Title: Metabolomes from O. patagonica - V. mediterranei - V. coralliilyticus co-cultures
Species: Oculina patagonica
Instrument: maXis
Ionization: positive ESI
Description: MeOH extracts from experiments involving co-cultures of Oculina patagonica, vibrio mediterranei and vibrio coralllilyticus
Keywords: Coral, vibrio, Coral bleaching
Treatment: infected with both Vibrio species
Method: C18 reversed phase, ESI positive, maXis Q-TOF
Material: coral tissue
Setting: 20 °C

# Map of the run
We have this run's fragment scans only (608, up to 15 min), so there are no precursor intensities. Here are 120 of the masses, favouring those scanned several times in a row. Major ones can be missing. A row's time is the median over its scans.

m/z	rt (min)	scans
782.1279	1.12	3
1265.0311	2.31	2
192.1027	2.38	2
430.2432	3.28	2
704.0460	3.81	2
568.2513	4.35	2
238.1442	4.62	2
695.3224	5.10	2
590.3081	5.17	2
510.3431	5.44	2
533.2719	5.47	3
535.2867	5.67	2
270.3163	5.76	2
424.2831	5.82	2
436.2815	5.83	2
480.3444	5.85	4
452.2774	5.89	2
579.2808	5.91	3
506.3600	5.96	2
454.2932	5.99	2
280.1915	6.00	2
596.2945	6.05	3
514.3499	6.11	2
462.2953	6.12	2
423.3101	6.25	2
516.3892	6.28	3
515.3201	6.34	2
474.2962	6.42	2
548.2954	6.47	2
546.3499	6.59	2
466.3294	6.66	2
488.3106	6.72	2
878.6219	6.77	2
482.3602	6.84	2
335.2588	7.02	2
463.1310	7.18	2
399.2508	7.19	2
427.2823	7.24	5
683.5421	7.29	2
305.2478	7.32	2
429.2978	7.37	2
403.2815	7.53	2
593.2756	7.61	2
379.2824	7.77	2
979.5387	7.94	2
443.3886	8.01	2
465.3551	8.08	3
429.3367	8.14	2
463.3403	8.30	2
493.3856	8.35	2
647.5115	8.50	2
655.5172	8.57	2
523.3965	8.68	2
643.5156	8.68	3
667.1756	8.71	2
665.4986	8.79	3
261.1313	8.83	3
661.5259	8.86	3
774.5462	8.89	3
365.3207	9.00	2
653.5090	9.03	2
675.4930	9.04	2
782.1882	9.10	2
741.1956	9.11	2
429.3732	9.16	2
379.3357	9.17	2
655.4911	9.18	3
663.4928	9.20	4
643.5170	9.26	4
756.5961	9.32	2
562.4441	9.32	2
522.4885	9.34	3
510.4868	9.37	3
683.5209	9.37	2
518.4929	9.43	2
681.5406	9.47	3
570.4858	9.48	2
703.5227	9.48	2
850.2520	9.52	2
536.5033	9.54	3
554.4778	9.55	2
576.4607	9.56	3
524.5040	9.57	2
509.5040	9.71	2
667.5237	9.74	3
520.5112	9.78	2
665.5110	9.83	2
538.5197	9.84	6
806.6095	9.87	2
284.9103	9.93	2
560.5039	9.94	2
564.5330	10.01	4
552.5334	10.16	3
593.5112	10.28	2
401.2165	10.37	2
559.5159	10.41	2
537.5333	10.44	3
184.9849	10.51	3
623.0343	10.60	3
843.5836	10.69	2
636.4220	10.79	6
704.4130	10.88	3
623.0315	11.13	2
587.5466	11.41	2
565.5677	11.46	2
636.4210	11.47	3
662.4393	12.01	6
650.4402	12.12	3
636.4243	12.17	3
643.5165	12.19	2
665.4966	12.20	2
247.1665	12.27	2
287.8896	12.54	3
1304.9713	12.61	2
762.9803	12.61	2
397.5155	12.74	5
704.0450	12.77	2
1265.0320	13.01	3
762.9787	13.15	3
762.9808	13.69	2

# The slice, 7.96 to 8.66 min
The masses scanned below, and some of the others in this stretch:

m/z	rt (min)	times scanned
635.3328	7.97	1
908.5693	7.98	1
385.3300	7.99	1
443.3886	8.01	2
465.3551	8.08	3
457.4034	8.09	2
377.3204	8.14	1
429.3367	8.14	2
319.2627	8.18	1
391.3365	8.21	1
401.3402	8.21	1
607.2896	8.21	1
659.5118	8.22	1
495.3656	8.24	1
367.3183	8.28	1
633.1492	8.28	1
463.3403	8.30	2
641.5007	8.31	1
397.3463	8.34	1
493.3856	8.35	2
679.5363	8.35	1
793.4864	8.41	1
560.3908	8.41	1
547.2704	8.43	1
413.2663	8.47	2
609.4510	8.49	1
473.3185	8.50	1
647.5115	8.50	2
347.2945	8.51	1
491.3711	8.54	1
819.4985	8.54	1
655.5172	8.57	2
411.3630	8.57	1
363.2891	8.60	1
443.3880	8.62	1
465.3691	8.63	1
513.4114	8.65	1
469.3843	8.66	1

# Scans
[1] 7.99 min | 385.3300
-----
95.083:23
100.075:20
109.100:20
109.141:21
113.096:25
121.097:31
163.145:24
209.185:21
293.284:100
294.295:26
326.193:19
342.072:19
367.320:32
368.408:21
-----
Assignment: Tentatively the lipid MG 20:1 (C23H44O4, [M+H]+). Much of the strong signal is not assigned to this ion.

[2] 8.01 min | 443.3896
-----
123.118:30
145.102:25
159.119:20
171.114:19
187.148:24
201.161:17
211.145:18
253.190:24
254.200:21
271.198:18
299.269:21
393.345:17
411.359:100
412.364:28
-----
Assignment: Best ion formula, uncertain: C30H51O2+. Much of the strong signal is not assigned to this ion.

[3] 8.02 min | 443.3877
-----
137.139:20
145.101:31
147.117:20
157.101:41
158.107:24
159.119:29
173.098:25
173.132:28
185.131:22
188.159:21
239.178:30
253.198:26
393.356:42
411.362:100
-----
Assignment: The ion is C30H51O2+. Much of the strong signal is not assigned to this ion.

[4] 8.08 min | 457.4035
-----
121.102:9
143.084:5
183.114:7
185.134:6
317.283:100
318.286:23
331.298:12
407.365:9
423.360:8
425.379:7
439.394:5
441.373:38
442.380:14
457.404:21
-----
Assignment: Best ion formula, uncertain: C31H53O2+. Confidence 0.90.
Fragment ions:
457.404: C31H53O2+ precursor
441.373: C30H49O2+ (CH4 lost)
439.394: C31H51O+ (H2O lost)
425.379: C30H49O+ (CH4O lost)
423.360: C30H47O+
407.365: C30H47+
331.298: C23H39O+
317.283: C22H37O+
185.134: C14H17+
143.084: C11H11+
121.102: C9H13+

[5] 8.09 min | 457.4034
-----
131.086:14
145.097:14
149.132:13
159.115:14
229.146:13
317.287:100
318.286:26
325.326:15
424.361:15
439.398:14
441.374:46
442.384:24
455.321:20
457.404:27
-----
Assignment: Best ion formula, uncertain: C31H53O2+.

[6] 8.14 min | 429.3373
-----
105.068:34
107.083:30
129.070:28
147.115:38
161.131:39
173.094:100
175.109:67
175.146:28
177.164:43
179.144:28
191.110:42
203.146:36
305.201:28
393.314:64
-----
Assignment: Best ion formula, uncertain: C28H45O3+. Much of the strong signal is not assigned to this ion.

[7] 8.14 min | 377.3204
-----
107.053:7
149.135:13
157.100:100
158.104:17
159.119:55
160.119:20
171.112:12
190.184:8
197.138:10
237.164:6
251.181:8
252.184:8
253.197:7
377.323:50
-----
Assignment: The ion is C28H41+. A better scan would help confirm this.

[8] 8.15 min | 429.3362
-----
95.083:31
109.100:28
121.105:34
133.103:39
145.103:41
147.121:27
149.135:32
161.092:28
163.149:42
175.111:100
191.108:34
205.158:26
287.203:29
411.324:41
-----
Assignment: The ion is C28H45O3+. Much of the strong signal is not assigned to this ion.

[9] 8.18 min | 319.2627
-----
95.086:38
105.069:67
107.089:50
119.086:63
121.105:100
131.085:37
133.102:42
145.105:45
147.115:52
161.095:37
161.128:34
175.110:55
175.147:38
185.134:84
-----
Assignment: The ion is C21H35O2+. A better scan would help confirm this. Much of the strong signal is not assigned to this ion.

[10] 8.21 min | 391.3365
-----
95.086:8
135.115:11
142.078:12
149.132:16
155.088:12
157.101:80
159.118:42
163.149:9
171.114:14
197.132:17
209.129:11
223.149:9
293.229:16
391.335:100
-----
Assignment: Best ion formula, uncertain: C29H43+. This ion alone may not settle the call. Confidence 0.71.
Fragment ions:
391.335: C29H43+ precursor
293.229: C22H29+ (C7H14 lost)
223.149: C17H19+
197.132: C15H17+
163.149: C12H19+
159.118: C12H15+
157.101: C12H13+
149.132: C11H17+
95.086: C7H11+

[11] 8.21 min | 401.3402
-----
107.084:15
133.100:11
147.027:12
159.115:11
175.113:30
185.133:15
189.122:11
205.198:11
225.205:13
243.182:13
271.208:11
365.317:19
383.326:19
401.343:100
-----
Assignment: The ion is C27H45O2+.

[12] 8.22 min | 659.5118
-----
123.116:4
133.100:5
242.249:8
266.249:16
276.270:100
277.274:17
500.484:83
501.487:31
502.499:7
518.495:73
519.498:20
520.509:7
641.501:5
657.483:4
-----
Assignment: Likely the lipid PE-Cer 34:2;O2 (C36H71N2O6P, [M+H]+). Confidence 0.75.
Fragment ions:
641.501: C36H70N2O5P+ (H2O lost)
520.509: C34H66NO2+
518.495: C34H64NO2+
502.499: C34H64NO+
500.484: C34H62NO+
276.270: C19H34N+
266.249: C17H32NO+
242.249: C15H32NO+
133.100: C10H13+
123.116: C9H15+

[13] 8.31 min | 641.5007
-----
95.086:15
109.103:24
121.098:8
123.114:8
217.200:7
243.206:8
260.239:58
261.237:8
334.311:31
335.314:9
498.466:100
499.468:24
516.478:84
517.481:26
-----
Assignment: The ion is C36H70N2O5P+. This ion alone may not settle the call. Confidence 0.93.
Fragment ions:
516.478: C34H62NO2+
498.466: C34H60NO+
334.311: C22H40NO+
260.239: C18H30N+
243.206: C13H27N2O2+
121.098: C4H13N2O2+
95.086: C7H11+

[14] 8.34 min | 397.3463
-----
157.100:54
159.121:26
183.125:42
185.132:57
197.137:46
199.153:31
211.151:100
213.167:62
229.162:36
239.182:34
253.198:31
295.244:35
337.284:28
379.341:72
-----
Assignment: Best ion formula, uncertain: C28H45O+. Much of the strong signal is not assigned to this ion.

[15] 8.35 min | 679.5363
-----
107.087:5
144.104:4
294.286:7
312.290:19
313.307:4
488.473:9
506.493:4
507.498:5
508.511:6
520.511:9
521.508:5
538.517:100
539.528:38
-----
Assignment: Tentatively the lipid PE-Cer 34:0;O3 (C36H75N2O7P, [M+H]+). Confidence 0.58.
Fragment ions:
538.517: C34H68NO3+
520.511: C34H66NO2+
508.511: C33H66NO2+
506.493: C33H64NO2+
312.290: C19H38NO2+

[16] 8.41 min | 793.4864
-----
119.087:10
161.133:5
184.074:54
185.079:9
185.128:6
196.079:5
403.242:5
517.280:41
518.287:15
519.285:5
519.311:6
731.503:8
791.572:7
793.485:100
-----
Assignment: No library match. No formula scored well. Fragments with one fitting formula: 161.133 C12H17+, 119.087 C9H11+.

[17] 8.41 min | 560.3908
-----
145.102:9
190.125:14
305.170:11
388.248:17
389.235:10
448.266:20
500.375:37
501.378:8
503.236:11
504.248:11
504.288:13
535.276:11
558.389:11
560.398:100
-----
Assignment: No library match. No formula scored well. Fragments with one fitting formula: 145.102 C11H13+.

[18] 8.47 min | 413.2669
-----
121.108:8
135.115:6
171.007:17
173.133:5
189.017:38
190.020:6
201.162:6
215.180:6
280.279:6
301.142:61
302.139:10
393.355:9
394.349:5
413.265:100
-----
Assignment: Tentatively Dioctyl Phthalate, CCCCCCCCOC(=O)c1ccccc1C(=O)OCCCCCCCC or a related isomer (C24H38O4, [M+Na]+). Confidence 0.57. Likely class: Benzene and substituted derivatives.
Fragment ions:
413.265: C24H38NaO4+ precursor
301.142: C16H22NaO4+
215.180: C16H23+
173.133: C13H17+

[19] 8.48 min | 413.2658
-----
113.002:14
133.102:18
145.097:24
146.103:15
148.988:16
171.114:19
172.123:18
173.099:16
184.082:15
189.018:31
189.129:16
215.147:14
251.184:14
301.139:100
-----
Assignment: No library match. No formula scored well. Fragments with one fitting formula: 145.097 C6H13N2O2+, 133.102 C10H13+.

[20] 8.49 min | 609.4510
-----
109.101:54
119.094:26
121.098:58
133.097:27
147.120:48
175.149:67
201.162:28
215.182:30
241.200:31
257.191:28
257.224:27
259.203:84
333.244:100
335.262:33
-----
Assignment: The ion is C39H61O5+. A better scan would help confirm this. Much of the strong signal is not assigned to this ion.

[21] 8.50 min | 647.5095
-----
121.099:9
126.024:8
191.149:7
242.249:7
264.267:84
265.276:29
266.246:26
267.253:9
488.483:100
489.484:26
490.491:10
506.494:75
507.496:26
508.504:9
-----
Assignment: Likely the lipid PE-Cer 33:1;O2 (C35H71N2O6P, [M+H]+). Confidence 0.79.
Fragment ions:
506.494: C33H64NO2+
488.483: C33H62NO+
266.246: C17H32NO+
264.267: C18H34N+
242.249: C15H32NO+

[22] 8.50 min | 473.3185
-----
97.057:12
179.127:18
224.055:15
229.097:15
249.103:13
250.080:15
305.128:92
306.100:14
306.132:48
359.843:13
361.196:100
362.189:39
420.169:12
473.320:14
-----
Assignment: The ion is C29H46O3P+. A better scan would help confirm this.

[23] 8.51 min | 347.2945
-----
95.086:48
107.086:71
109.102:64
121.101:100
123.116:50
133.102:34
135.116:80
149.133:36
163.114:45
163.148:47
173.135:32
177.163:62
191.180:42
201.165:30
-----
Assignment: Best ion formula, uncertain: C23H39O2+. Confidence 0.68.
Fragment ions:
201.165: C15H21+
191.180: C14H23+
177.163: C13H21+
163.148: C12H19+
149.133: C11H17+
135.116: C10H15+
133.102: C10H13+
121.101: C9H13+
109.102: C8H13+
107.086: C8H11+
95.086: C7H11+

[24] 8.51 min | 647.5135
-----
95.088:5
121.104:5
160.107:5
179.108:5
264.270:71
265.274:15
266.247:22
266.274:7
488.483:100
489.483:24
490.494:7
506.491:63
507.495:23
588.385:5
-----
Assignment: Tentatively the lipid PE-Cer 33:1;O2 (C35H71N2O6P, [M+H]+). Confidence 0.58.
Fragment ions:
506.491: C33H64NO2+
488.483: C33H62NO+
266.247: C17H32NO+
264.270: C18H34N+
179.108: C11H15O2+

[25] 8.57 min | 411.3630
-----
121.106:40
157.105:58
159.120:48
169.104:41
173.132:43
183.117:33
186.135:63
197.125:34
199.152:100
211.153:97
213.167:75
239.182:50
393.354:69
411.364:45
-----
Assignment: Best ion formula, uncertain: C29H47O+. Much of the strong signal is not assigned to this ion.

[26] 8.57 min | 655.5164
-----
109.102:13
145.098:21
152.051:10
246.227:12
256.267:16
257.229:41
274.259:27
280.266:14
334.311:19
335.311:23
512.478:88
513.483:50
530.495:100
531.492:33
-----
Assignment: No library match. No formula scored well. Fragments with one fitting formula: 109.102 C8H13+.

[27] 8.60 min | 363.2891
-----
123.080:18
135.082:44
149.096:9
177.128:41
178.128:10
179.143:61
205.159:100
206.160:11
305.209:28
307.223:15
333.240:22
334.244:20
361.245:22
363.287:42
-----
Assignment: Best ion formula, uncertain: C23H39O3+. Confidence 0.84.
Fragment ions:
363.287: C23H39O3+ precursor
333.240: C21H33O3+ (C2H6 lost)
305.209: C19H29O3+ (C4H10 lost)
205.159: C14H21O+
179.143: C12H19O+
177.128: C12H17O+
149.096: C10H13O+
135.082: C9H11O+
123.080: C8H11O+

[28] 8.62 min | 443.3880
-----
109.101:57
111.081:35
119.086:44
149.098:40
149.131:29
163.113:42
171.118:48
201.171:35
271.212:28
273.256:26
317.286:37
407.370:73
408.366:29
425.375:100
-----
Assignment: The ion is C30H51O2+. Confidence 0.99.
Fragment ions:
425.375: C30H49O+ (H2O lost)
407.370: C30H47+ (2 H2O lost)
317.286: C22H37O+
273.256: C20H33+
171.118: C13H15+
163.113: C11H15O+
119.086: C9H11+
111.081: C7H11O+
109.101: C8H13+

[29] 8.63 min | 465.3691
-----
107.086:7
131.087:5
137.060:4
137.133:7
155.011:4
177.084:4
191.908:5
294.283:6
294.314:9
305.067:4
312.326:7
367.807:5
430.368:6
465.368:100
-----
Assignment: The ion is C30H50NaO2+. This ion alone may not settle the call.

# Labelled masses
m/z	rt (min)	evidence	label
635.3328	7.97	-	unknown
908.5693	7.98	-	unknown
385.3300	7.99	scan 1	tentatively MG 20:1, C23H44O4 [M+H]+ (the spectrum may be mixed)
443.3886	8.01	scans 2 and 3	tentatively C30H51O2+ (the spectrum may be mixed)
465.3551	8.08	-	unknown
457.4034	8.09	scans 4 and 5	tentatively C31H53O2+
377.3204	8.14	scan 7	probably C28H41+
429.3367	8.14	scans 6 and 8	tentatively C28H45O3+ (the spectrum may be mixed)
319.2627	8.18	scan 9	probably C21H35O2+ (the spectrum may be mixed)
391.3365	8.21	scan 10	tentatively C29H43+
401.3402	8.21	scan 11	probably C27H45O2+
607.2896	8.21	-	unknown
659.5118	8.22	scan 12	likely PE-Cer 34:2;O2, C36H71N2O6P [M+H]+
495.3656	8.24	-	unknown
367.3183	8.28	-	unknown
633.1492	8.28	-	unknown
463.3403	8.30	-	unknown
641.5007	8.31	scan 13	probably C36H70N2O5P+
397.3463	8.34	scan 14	tentatively C28H45O+ (the spectrum may be mixed)
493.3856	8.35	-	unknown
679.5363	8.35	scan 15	tentatively PE-Cer 34:0;O3, C36H75N2O7P [M+H]+
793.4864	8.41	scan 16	unknown
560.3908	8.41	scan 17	unknown
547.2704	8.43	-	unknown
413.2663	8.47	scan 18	tentatively Dioctyl Phthalate or an isomer, C24H38O4 [M+Na]+, usually a lab contaminant
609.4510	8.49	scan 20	probably C39H61O5+ (the spectrum may be mixed)
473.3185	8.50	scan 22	probably C29H46O3P+
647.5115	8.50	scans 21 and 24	likely PE-Cer 33:1;O2, C35H71N2O6P [M+H]+
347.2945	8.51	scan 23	tentatively C23H39O2+
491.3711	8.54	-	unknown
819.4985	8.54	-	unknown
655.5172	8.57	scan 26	unknown
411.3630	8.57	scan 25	tentatively C29H47O+ (the spectrum may be mixed)
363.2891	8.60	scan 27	tentatively C23H39O3+
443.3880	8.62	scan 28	C30H51O2+
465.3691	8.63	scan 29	probably C30H50NaO2+
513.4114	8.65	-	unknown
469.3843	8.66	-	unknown